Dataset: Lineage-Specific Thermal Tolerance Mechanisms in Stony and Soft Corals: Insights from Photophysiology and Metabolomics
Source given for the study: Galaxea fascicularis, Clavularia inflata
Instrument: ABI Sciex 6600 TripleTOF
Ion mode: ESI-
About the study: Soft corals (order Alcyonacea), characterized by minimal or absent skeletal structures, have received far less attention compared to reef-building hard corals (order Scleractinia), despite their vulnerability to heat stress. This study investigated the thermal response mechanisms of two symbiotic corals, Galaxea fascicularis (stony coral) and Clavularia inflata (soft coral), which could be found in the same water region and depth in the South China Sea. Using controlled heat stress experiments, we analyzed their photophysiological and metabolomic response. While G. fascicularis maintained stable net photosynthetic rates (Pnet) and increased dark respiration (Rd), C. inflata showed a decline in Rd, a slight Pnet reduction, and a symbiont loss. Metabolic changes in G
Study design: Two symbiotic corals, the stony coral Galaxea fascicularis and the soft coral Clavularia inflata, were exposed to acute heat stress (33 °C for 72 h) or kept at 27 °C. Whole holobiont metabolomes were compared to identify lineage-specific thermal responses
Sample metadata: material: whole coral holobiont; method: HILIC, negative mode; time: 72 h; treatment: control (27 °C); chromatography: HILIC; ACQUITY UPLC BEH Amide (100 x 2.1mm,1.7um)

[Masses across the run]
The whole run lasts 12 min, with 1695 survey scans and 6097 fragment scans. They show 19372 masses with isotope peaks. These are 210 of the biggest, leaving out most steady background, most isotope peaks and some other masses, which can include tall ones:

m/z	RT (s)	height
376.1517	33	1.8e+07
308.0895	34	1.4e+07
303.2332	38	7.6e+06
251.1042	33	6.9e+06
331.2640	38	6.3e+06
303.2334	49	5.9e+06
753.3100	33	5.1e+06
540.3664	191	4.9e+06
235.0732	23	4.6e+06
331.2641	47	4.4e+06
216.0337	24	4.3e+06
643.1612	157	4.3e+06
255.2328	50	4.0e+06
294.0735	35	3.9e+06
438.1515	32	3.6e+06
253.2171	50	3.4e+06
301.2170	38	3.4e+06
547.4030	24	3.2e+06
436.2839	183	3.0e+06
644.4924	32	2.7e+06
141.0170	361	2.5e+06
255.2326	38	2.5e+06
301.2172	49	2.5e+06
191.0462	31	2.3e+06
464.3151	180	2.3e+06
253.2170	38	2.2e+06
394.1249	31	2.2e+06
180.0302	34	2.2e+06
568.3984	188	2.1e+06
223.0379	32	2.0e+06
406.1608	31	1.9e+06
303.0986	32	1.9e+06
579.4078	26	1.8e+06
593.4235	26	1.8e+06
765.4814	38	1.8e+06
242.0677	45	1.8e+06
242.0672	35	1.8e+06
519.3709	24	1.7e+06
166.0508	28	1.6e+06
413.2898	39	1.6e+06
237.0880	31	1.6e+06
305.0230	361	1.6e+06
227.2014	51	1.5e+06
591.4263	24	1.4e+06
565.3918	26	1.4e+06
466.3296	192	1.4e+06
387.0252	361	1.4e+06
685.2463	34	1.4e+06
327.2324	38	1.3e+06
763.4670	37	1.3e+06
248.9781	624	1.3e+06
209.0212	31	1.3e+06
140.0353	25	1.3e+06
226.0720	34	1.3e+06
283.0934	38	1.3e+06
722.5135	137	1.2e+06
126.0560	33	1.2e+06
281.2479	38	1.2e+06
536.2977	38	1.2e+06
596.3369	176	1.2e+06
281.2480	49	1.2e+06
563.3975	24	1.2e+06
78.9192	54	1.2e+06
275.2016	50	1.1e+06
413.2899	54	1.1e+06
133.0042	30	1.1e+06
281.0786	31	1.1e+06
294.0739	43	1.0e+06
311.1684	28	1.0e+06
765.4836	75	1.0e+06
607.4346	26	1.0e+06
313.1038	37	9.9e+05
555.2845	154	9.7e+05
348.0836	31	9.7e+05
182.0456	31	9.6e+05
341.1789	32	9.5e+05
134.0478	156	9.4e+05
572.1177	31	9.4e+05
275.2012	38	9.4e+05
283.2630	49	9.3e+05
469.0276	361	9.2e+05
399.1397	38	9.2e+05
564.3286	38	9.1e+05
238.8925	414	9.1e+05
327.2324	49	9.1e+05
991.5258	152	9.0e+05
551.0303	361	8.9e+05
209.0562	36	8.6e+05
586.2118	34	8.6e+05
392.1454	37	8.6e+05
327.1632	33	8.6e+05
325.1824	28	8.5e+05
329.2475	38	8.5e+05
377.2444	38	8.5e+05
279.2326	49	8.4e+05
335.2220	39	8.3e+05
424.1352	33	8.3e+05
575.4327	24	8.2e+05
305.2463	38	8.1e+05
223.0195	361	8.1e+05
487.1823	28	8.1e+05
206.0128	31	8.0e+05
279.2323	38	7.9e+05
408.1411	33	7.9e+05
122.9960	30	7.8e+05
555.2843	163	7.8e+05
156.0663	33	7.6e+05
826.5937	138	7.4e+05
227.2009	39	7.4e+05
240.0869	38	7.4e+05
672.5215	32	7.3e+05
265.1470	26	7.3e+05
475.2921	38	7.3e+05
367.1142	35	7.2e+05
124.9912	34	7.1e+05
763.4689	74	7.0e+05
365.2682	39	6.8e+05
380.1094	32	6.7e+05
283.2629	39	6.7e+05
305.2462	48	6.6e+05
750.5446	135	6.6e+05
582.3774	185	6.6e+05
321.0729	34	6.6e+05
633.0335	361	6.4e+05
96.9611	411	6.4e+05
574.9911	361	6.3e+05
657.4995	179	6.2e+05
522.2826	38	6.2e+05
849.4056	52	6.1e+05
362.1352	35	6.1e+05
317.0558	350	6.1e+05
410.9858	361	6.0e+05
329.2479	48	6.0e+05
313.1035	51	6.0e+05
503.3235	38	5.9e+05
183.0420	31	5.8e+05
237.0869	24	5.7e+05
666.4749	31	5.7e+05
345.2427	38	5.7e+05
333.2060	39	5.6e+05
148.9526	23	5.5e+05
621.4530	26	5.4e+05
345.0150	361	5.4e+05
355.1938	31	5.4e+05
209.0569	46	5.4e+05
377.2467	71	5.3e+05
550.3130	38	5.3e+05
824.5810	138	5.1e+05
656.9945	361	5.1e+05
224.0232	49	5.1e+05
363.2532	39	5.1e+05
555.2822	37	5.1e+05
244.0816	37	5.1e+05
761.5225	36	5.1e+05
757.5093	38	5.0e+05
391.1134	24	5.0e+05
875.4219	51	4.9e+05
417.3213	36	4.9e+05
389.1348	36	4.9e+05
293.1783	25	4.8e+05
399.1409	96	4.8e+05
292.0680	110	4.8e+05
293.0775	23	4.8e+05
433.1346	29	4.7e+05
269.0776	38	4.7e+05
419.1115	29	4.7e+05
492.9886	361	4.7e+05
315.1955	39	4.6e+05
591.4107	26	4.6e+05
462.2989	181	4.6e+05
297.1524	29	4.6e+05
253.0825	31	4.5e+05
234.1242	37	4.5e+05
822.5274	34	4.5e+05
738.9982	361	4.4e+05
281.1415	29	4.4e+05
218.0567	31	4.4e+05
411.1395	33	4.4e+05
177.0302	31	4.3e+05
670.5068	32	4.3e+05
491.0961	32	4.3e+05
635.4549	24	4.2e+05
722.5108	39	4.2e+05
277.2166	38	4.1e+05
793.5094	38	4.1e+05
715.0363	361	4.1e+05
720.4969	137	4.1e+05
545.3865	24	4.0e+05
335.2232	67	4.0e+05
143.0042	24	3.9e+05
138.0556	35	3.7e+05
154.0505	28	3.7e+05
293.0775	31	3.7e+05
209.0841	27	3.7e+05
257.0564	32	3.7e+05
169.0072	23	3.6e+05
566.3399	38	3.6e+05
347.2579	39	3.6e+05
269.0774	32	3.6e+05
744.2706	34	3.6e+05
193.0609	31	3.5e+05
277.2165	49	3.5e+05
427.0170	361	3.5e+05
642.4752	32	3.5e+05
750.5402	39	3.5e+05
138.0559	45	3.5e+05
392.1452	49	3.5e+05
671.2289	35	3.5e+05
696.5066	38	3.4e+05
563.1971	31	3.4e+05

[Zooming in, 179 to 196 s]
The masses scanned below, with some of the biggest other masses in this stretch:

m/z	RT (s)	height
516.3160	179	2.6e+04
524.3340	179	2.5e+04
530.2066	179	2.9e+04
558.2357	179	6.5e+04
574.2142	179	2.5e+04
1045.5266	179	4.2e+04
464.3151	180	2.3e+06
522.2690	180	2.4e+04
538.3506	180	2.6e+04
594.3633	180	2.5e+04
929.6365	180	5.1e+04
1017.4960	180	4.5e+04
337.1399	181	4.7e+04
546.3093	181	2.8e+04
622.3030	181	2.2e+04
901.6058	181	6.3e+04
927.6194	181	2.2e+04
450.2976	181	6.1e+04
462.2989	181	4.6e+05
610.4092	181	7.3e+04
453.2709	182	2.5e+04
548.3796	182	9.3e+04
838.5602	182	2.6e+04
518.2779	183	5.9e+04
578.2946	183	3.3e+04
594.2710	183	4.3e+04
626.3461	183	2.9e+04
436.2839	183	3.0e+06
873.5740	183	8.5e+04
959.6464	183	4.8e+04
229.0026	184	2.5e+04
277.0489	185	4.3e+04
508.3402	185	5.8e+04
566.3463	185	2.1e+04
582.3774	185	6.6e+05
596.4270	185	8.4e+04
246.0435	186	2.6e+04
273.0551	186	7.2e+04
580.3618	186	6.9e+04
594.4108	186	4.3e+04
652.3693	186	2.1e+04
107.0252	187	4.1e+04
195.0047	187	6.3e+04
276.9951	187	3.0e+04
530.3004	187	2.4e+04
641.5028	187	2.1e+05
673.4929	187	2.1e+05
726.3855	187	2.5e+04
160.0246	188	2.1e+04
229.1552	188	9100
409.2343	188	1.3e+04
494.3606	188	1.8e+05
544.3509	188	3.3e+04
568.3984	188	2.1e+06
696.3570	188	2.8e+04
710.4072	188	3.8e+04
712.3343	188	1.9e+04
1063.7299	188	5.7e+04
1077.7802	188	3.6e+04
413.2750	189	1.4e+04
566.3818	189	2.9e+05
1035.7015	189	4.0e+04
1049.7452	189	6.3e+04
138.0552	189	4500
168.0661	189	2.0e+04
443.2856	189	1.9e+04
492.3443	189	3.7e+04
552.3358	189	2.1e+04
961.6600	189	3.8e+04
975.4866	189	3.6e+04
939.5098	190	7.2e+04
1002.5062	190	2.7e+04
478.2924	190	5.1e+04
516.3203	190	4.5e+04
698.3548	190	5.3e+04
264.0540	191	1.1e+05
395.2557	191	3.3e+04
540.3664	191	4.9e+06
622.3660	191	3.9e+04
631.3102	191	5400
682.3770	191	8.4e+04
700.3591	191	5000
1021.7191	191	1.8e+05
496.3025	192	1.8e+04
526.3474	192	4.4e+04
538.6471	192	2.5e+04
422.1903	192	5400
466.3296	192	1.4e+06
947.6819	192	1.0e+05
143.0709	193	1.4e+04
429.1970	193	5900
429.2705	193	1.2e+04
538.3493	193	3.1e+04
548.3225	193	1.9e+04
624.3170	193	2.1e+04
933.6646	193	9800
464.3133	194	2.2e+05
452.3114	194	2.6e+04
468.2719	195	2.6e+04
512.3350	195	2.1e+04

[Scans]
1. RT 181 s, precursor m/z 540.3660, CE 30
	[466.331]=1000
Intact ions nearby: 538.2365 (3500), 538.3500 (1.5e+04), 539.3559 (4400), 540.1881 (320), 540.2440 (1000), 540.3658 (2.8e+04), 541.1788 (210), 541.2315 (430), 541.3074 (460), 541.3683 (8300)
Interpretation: Tentatively the lipid LPC O-16:0 (C24H52NO6P, [M+CH3COO]-).
Peaks:
- 466.331 C23H49NO6P- (C3H6O2 lost)

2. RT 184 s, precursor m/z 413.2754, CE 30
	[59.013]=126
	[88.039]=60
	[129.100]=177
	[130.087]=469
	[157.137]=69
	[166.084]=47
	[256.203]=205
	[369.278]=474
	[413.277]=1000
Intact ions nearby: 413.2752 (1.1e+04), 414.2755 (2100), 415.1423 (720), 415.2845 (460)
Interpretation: Small ions: 88.039 C3H6NO2-, 59.013 C2H3O2-. No formula scored well. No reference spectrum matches.

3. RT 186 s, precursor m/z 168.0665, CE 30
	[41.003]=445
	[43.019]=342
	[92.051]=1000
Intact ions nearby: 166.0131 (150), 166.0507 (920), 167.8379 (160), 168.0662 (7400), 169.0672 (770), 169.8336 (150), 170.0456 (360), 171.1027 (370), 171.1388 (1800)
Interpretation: Ion C8H10NO3-, likely [M-H]- of C8H11NO3; structure open.
Possible structures for C8H11NO3 [M-H]- (probability):
- 1-(2-hydroxyethyl)-2H-pyridine-5-carboxylic acid, O=C(O)C1=CN(CCO)CC=C1 0.15
- pyridoxine, Cc1ncc(CO)c(CO)c1O 0.05
- 6-amino-6-methoxycyclohexa-2,4-diene-1-carboxylic acid, COC1(N)C=CC=CC1C(=O)O 0.05
- something else 0.75
Peaks:
- 41.003 C2HO- (C6H9NO2 lost)
- 43.019 C2H3O- (C6H7NO2 lost)
- 92.051 C6H6N- (C2H4O3 lost)

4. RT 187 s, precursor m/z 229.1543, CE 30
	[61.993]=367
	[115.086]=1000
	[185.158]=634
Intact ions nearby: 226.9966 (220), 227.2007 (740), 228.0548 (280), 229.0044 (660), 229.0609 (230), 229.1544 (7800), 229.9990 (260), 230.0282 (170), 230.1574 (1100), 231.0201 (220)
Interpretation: Ion formula C11H21N2O3-; adduct and structure open. A better scan would help confirm this. Some main peaks are unassigned, so the spectrum may be mixed.

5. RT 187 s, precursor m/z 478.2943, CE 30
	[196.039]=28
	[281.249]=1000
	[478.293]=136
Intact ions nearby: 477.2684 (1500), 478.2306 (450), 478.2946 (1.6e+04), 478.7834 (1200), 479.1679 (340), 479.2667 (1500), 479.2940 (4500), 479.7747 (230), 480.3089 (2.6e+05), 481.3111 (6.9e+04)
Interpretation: Ion C23H45NO7P-, likely [M-H]- of C23H46NO7P; structure open.
Peaks:
- 281.249 C18H33O2- (C5H12NO5P lost)
- 478.293 C23H45NO7P- (precursor)

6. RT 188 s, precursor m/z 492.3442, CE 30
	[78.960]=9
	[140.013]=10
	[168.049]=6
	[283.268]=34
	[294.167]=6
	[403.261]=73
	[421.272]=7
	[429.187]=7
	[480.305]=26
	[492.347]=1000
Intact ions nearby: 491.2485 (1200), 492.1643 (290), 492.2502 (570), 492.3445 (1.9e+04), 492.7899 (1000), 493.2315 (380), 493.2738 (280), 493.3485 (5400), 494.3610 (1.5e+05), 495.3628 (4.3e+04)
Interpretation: Tentative composition C25H51NO6P-.
Possible structures for C25H52NO6P [M-H]- (probability):
- CCCCCCCCC=CCCCCCCCCOCC(O)COP(=O)(O)OCCN(C)C 0.21
- something else 0.79
Peaks:
- 78.960 O3P-
- 403.261 C21H40O5P- (C4H11NO lost)
- 421.272 C21H42O6P- (C4H9N lost)
- 492.347 C25H51NO6P- (precursor)

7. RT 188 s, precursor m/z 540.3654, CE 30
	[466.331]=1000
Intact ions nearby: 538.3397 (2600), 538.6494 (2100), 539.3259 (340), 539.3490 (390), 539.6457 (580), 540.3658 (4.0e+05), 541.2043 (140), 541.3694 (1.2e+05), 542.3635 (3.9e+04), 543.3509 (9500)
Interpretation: Tentative composition C26H55NO8P-.
Peaks:
- 466.331 C23H49NO6P- (C3H6O2 lost)

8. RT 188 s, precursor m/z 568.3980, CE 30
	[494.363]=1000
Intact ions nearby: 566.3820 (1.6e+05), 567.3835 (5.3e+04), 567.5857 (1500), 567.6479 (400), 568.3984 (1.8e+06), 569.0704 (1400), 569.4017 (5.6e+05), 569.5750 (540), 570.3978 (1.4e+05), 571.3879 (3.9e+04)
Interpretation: Ion C28H59NO8P-, likely [M+CH3COO]- of C26H56NO6P; structure open. Likely class: Glycerophospholipids.
Peaks:
- 494.363 C25H53NO6P- (C3H6O2 lost)

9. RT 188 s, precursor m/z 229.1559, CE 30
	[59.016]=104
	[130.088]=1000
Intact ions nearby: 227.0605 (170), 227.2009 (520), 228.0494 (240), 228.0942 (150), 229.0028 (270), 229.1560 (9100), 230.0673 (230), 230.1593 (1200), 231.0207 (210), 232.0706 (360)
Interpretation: Ion C11H21N2O3-, likely [M-H]- of C11H22N2O3; structure open. A better scan would help confirm this.
Possible structures for C11H22N2O3 [M-H]- (probability):
- Valylleucine, CC(C)CC(NC(=O)C(N)C(C)C)C(=O)O 0.17
- ValylIsoleucine, CCC(C)C(NC(=O)C(N)C(C)C)C(=O)O 0.09
- something else 0.74
Peaks:
- 130.088 C6H12NO2- (C5H9NO lost)

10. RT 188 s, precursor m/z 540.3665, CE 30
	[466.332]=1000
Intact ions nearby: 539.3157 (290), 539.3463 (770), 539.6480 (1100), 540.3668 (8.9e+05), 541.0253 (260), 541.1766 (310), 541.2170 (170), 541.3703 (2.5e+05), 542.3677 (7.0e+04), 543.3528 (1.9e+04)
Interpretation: Tentative composition C26H55NO8P-.
Peaks:
- 466.332 C23H49NO6P- (C3H6O2 lost)

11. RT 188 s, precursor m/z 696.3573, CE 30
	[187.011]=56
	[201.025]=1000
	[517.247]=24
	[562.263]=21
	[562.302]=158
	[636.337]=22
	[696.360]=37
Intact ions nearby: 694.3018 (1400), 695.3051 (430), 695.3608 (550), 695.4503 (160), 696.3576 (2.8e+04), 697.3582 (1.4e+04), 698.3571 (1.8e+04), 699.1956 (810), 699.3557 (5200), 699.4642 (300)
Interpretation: Ranked ion formulas (unconfirmed): C35H54NO13- 0.52. Top candidate: [M-H]- of C35H55NO13. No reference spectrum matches.

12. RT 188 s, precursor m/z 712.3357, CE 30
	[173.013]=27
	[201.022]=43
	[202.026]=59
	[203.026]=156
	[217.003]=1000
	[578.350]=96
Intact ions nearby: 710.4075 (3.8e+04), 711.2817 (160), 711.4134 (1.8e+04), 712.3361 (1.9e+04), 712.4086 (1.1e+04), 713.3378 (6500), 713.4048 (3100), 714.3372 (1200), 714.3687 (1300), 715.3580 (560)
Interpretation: Ranked ion formulas (unconfirmed): C38H50NO12- 0.26; C35H54NO12S- 0.08. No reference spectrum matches.

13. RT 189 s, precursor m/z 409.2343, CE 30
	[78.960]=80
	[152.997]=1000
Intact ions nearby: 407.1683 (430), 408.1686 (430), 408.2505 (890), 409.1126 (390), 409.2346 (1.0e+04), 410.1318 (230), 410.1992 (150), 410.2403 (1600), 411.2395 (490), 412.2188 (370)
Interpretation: Probably LPA 16:0, C19H39O7P, as [M-H]-.
Peaks:
- 78.960 O3P-
- 152.997 C3H6O5P-

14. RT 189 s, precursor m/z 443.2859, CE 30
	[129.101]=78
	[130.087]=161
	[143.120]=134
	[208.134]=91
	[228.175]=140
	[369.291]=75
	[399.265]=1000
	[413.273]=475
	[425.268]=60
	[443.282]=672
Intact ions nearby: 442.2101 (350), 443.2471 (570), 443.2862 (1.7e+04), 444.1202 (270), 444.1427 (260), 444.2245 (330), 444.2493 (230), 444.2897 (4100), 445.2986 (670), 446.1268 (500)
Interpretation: Losses from the precursor: CH2O to 413.273. Ranked ion formulas (unconfirmed): C21H39N4O6- 0.10. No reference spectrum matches.

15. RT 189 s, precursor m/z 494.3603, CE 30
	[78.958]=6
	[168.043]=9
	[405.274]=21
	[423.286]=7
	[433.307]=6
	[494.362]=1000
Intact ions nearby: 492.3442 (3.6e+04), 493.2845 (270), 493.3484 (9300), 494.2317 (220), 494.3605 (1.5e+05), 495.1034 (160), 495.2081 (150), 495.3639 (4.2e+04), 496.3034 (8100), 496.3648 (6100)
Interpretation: Appears at about the same time as scan 8, whose fragments include this mass, so it may be a piece formed before the scan. From this scan alone: Tentative composition C25H53NO6P-.
Possible structures for C25H54NO6P [M-H]- (probability):
- CCCCCCCCCCCCCCCCCCOCC(O)COP(=O)(O)OCCN(C)C 0.15
- something else 0.85
Peaks:
- 78.958 O3P-
- 168.043 C4H11NO4P-
- 405.274 C21H42O5P- (C4H11NO lost)
- 423.286 C21H44O6P- (C4H9N lost)
- 433.307 C23H46O5P- (C2H7NO lost)
- 494.362 C25H53NO6P- (precursor)

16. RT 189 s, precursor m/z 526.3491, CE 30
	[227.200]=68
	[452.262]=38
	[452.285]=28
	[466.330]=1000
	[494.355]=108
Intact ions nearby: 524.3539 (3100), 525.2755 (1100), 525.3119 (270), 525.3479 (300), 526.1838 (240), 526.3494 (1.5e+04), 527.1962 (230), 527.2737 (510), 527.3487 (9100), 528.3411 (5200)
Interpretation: Comes out with scan 1, and the two masses fit one molecule, C24H52NO6P, as [M+CH3COO]- there and [M+HCOO]- here. From this scan alone: Losses from the precursor: C2H4O2 to 466.330. Ranked ion formulas (unconfirmed): C27H48N3O7- 0.26. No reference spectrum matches.

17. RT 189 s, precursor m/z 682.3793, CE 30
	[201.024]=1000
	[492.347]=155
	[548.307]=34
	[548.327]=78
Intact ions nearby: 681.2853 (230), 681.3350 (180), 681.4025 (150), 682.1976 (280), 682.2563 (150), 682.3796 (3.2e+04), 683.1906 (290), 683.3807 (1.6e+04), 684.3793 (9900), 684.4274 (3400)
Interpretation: Ranked ion formulas (unconfirmed): C35H56NO12- 0.30. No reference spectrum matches.

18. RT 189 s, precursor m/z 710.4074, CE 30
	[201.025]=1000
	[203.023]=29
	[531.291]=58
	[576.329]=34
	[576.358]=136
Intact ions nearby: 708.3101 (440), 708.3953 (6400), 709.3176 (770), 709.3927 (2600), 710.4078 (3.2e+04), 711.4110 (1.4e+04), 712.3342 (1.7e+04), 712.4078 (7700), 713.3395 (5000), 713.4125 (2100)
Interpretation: Ranked ion formulas (unconfirmed): C44H56NO7- 0.26; C37H60NO12- 0.17. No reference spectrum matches.

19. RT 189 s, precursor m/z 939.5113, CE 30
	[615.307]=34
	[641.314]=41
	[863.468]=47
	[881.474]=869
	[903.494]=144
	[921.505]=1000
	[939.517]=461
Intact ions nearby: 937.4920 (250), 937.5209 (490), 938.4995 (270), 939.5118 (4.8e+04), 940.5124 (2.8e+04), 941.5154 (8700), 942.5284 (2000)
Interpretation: Losses from the precursor: H2O to 921.505, 2 H2O to 903.494. No formula scored well. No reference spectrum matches.

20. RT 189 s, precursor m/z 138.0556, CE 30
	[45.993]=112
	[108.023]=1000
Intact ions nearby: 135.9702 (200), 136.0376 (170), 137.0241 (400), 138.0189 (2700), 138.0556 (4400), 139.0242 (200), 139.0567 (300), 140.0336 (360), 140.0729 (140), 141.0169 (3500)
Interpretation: Ion C7H8NO2-, likely [M-H]- of C7H9NO2; structure open.
Possible structures for C7H9NO2 [M-H]- (probability):
- 4-(aminomethoxy)phenol, NCOc1ccc(O)cc1 0.13
- something else 0.87

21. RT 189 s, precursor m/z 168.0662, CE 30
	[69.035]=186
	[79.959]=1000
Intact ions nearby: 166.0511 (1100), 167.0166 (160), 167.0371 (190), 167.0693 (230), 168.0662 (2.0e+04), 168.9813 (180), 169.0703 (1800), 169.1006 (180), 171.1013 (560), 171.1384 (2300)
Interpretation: Tentative composition C8H10NO3-. A better scan would help confirm this. Some main peaks are unassigned, so the spectrum may be mixed.

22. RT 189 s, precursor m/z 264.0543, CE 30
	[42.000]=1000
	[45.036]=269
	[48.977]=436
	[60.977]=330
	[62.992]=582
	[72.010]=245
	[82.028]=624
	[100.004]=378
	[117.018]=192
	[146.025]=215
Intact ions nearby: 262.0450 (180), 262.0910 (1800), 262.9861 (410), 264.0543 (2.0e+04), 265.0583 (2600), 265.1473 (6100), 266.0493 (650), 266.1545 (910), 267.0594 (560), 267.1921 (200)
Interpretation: Tentative composition C9H14NO6S-. This ion alone may not settle the call.
Peaks:
- 42.000 CNO-
- 45.036 C2H5O-
- 48.977 HOS-
- 62.992 CH3OS-
- 72.010 C2H2NO2- (C7H12O4S lost)
- 82.028 C4H4NO- (C5H10O5S lost)
- 100.004 C3H2NO3- (C6H12O3S lost)
- 117.018 C4H5O4- (C5H9NO2S lost)

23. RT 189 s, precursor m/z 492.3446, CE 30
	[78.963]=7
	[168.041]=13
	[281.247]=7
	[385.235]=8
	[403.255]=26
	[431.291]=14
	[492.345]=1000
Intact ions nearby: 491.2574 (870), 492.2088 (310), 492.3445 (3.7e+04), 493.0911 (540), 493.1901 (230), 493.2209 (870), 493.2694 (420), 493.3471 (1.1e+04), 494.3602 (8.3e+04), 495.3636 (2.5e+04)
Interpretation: Tentative composition C25H51NO6P-. A better scan would help confirm this.

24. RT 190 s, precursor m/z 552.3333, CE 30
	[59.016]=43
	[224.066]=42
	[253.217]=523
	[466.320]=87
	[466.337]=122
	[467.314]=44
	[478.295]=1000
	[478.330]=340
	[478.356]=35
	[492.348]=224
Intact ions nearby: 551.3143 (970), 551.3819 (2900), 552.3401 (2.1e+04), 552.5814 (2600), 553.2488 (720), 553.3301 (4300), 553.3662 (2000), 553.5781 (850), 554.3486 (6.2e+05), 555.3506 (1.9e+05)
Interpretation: Losses from the precursor: C2H2O3 to 478.330, C3H2O3 to 466.337. Ranked ion formulas (unconfirmed): C26H51NO9P- 0.23. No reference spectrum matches.

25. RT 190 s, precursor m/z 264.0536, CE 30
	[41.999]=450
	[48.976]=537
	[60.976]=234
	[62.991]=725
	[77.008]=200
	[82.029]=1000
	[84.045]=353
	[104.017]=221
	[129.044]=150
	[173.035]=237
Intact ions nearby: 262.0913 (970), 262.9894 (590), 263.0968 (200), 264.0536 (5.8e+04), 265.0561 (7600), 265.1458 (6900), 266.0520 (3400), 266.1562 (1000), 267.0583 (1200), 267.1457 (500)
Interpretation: Tentative composition C9H14NO6S-. This ion alone may not settle the call.
Peaks:
- 41.999 CNO-
- 48.976 HOS-
- 60.976 CHOS-
- 62.991 CH3OS-
- 77.008 C2H5OS- (C7H9NO5 lost)
- 82.029 C4H4NO- (C5H10O5S lost)
- 84.045 C4H6NO- (C5H8O5S lost)
- 104.017 C3H6NOS- (C6H8O5 lost)

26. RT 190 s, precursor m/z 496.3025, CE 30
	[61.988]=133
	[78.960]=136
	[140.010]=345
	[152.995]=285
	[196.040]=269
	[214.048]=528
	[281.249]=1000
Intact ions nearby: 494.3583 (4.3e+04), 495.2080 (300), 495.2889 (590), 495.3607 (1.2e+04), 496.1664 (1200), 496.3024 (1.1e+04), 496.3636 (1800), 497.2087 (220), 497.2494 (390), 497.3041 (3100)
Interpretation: Tentative composition C23H47NO8P-.
Peaks:
- 78.960 O3P-
- 140.010 C2H7NO4P-
- 152.995 C3H6O5P-
- 214.048 C5H13NO6P-
- 281.249 C18H33O2-

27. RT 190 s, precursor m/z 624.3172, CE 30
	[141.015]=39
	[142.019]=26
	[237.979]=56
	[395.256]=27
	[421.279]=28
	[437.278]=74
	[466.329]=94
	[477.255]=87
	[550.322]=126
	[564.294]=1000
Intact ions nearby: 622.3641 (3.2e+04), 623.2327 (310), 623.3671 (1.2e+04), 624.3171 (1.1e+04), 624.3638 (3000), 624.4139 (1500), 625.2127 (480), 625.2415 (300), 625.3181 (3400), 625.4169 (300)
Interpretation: Losses from the precursor: C2H4O2 to 564.294, C2H2O3 to 550.322. No formula scored well. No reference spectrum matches.

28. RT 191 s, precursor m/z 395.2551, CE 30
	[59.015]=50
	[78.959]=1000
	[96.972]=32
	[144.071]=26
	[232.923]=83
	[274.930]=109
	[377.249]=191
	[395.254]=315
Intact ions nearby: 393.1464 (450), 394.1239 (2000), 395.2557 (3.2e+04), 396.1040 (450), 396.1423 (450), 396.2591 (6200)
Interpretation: Tentative composition C19H40O6P-. A better scan would help confirm this.
Peaks:
- 59.015 C2H3O2-
- 78.959 O3P-
- 377.249 C19H38O5P- (H2O lost)
- 395.254 C19H40O6P- (precursor)

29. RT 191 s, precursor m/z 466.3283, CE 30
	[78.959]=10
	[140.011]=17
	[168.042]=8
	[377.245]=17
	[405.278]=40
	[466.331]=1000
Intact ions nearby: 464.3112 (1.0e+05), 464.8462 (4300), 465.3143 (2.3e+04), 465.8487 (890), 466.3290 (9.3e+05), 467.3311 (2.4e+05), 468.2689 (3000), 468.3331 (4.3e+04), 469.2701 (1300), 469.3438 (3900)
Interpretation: Comes out with scan 1, which has this ion among its fragments, so it may be a piece formed before the scan. Without that clue: Tentatively the lipid LPE O-18:0 (C23H50NO6P, [M-H]-).
Peaks:
- 78.959 O3P-
- 140.011 C2H7NO4P-
- 168.042 C4H11NO4P-
- 377.245 C19H38O5P- (C4H11NO lost)
- 405.278 C21H42O5P- (C2H7NO lost)
- 466.331 C23H49NO6P- (precursor)

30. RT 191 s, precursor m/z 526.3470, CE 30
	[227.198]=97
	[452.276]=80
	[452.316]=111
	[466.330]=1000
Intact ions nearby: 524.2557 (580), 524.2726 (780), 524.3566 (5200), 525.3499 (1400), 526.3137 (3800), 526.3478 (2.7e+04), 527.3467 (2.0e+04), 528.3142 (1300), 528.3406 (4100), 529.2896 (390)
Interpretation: Elutes with scan 1, and together they fit one molecule, C24H52NO6P, as [M+CH3COO]- there and [M+HCOO]- here. Going by this scan only: Losses from the precursor: C2H4O2 to 466.330. No formula scored well. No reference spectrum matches.

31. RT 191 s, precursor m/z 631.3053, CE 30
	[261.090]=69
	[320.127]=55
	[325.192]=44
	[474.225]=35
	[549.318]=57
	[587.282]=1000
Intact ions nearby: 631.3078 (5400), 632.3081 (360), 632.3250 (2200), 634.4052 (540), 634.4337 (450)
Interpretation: Ranked ion formulas (unconfirmed): C27H52O14P- 0.56. Top candidate: [M-H]- of C27H53O14P. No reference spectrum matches.

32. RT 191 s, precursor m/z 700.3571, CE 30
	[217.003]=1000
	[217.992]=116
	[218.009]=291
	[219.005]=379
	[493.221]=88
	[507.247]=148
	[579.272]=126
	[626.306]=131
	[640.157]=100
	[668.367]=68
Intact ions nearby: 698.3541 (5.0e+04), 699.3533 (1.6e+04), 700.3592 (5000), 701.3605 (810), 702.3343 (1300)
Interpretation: Tentative composition C30H59ClF3NO9P-. This ion alone may not settle the call.

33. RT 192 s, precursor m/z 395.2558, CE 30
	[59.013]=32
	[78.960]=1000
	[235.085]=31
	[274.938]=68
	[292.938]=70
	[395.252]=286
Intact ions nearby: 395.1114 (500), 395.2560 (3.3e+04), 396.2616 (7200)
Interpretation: Tentative composition C19H40O6P-. A better scan would help confirm this.
Peaks:
- 78.960 O3P-

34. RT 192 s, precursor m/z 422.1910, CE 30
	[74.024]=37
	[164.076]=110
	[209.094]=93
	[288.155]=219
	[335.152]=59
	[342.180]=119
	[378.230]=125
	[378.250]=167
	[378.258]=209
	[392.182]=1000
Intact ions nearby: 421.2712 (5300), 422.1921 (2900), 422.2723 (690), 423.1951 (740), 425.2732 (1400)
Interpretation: Losses from the precursor: CH2O to 392.182. Ranked ion formulas (unconfirmed): C18H33NO8P- 0.18; C24H28N3O2S- 0.10. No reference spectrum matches.

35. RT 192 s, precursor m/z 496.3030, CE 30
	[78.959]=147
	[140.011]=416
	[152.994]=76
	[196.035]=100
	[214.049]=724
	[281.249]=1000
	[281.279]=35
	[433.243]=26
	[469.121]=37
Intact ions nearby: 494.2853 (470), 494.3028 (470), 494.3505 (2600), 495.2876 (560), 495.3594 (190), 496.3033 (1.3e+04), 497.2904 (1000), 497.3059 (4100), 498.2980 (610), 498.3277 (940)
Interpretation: Tentative composition C23H47NO8P-.
Peaks:
- 78.959 O3P-
- 140.011 C2H7NO4P-
- 152.994 C3H6O5P-
- 281.249 C18H33O2-

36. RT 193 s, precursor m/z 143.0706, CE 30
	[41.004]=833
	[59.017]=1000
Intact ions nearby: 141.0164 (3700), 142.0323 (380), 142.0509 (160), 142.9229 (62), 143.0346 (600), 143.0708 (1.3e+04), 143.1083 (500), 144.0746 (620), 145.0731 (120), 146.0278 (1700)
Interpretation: Ion formula C7H11O3-; adduct and structure open. A better scan would help confirm this. Some main peaks are unassigned, so the spectrum may be mixed.

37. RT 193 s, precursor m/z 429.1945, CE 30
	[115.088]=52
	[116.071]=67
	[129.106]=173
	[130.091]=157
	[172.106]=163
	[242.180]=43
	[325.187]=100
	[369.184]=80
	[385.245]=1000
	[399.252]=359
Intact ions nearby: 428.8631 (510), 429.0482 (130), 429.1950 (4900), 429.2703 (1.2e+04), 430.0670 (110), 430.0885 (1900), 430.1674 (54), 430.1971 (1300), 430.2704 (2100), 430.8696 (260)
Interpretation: Small ions: 116.071 C5H10NO2-, 115.088 C5H11N2O-. No formula scored well. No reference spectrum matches. The spectrum may be mixed.

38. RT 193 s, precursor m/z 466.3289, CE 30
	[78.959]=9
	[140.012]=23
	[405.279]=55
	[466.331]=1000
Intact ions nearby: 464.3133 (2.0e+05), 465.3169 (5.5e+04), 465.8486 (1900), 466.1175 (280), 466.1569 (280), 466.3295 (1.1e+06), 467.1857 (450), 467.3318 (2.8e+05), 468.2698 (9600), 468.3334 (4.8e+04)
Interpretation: Elutes with scan 1, whose fragments include this mass, so it may be a piece formed before the scan. Without that clue: Tentatively the lipid LPE O-18:0 (C23H50NO6P, [M-H]-).
Peaks:
- 78.959 O3P-
- 140.012 C2H7NO4P-
- 405.279 C21H42O5P- (C2H7NO lost)
- 466.331 C23H49NO6P- (precursor)

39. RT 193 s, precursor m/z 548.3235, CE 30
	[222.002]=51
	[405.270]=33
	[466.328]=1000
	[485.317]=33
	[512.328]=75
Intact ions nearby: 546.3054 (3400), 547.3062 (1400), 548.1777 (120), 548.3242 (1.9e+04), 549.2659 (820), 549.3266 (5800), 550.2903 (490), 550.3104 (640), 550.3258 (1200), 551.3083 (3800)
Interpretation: Ranked ion formulas (unconfirmed): C30H46NO8- 0.37; C27H50NO8S- 0.11. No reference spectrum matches.

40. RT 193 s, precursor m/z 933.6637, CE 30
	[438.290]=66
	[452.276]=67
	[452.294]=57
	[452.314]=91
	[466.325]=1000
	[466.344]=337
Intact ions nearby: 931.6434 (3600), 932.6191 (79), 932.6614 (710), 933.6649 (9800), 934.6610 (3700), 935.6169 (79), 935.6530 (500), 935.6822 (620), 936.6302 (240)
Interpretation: Tentatively the lipid LPE O-18:0 (C23H50NO6P, [2M-H]-). This ion alone may not settle the call.

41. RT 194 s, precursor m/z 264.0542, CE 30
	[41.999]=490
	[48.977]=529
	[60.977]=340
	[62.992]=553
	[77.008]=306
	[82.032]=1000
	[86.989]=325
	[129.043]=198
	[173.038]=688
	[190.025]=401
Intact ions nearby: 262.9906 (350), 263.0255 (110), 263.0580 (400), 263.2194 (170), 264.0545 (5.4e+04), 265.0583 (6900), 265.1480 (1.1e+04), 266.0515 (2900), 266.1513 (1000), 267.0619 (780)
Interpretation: Tentative composition C9H14NO6S-. This ion alone may not settle the call.
Peaks:
- 41.999 CNO-
- 48.977 HOS-
- 60.977 CHOS-
- 62.992 CH3OS-
- 77.008 C2H5OS- (C7H9NO5 lost)
- 82.032 C4H4NO- (C5H10O5S lost)
- 86.989 C3H3OS- (C6H11NO5 lost)

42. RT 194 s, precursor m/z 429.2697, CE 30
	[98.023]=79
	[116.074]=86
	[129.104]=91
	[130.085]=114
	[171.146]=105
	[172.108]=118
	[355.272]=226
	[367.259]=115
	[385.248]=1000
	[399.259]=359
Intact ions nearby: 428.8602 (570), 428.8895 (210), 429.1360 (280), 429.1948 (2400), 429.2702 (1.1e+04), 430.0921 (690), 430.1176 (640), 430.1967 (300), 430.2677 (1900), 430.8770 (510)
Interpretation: Losses from the precursor: CH2O to 399.259, C2H2O3 to 355.272. Ranked ion formulas (unconfirmed): C20H37N4O6- 0.29. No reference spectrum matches.

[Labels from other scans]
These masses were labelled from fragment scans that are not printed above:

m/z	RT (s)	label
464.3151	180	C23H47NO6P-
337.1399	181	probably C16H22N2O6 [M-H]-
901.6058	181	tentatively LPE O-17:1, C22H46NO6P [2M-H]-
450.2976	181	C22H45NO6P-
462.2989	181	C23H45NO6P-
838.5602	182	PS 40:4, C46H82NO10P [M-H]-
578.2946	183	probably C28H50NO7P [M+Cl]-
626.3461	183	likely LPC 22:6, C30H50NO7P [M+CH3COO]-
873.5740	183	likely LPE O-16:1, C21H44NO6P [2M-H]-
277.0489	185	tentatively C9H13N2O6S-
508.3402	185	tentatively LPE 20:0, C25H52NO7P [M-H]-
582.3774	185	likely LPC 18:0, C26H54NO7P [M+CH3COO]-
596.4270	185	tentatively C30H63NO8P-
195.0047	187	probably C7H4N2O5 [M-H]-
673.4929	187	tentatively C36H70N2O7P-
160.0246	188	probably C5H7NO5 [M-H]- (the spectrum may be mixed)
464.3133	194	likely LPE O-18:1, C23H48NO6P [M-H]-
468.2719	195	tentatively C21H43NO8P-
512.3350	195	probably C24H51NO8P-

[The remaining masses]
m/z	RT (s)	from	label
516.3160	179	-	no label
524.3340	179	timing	probably [M+CH3COO]- of the molecule that gives 464.3151 (C23H48NO6P)
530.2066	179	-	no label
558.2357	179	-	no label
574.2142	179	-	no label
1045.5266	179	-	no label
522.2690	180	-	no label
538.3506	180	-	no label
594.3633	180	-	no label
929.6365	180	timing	probably [2M-H]- of the molecule that gives 464.3151 (C23H48NO6P)
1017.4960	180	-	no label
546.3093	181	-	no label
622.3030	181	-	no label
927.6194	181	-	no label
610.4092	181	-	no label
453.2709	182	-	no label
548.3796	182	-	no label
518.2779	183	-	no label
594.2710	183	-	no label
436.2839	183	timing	probably [M-H]- of the molecule that gives 873.5740 (likely LPE O-16:1)
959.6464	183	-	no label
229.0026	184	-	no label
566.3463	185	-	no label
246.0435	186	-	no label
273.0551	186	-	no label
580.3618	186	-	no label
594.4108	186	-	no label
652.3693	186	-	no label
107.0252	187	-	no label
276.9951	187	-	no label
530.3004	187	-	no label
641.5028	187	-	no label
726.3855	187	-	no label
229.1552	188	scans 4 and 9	probably C11H22N2O3 [M-H]-
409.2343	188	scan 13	likely LPA 16:0, C19H39O7P [M-H]-
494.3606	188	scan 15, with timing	C25H53NO6P-, probably an in-source fragment of the molecule that gives 568.3984 (C26H56NO6P)
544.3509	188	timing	probably [M+Cl]- of the molecule that gives 568.3984 (C26H56NO6P)
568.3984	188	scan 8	probably C26H56NO6P [M+CH3COO]-
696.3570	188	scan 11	no label
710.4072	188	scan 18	no label
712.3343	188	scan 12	no label
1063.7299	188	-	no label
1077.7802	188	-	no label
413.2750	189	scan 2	no label
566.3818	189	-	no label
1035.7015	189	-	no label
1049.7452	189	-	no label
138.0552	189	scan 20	probably C7H9NO2 [M-H]-
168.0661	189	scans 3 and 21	probably C8H11NO3 [M-H]-
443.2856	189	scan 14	no label
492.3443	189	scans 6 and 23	tentatively C25H51NO6P-
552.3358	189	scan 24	no label
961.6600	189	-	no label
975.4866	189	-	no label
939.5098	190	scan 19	no label
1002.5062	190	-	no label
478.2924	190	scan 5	probably C23H46NO7P [M-H]-
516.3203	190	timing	probably [M+Cl]- of the molecule that gives 540.3664 (tentatively LPC O-16:0)
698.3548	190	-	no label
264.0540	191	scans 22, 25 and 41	tentatively C9H14NO6S-
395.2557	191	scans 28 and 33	tentatively C19H40O6P-
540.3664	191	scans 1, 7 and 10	tentatively LPC O-16:0, C24H52NO6P [M+CH3COO]-
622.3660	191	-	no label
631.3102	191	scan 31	no label
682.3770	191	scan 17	no label
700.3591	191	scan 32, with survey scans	probably an isotope peak of 698.3548, and not the ion that its scan alone suggests
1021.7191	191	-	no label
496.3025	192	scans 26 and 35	tentatively C23H47NO8P-
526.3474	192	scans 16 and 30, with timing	probably [M+HCOO]- of the molecule that gives 540.3664 (tentatively LPC O-16:0)
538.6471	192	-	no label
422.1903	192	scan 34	no label
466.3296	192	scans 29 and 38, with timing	tentatively LPE O-18:0, C23H50NO6P [M-H]-, though it may just be an in-source fragment of the molecule that gives 540.3664 (tentatively LPC O-16:0)
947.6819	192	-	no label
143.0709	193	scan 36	probably C7H11O3- (the spectrum may be mixed)
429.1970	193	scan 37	no label
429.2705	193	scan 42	no label
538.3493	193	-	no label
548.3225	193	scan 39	no label
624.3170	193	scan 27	no label
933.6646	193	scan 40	tentatively LPE O-18:0, C23H50NO6P [2M-H]-
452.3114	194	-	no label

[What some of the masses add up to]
- At 180 s, 3 masses probably come from one molecule, C23H48NO6P: 464.3151 [M-H]-, 524.3340 [M+CH3COO]- and 929.6365 [2M-H]-.
- At 183 s, 2 masses probably come from one molecule, likely LPE O-16:1 (C21H44NO6P): 873.5740 [2M-H]- and 436.2839 [M-H]-.
- At 188 s, 3 masses probably come from one molecule, C26H56NO6P: 568.3984 [M+CH3COO]-, 544.3509 [M+Cl]- and 494.3606 fragment.
- At 191 s, 3 masses probably come from one molecule, tentatively LPC O-16:0 (C24H52NO6P): 540.3664 [M+CH3COO]-, 526.3474 [M+HCOO]- and 516.3203 [M+Cl]-.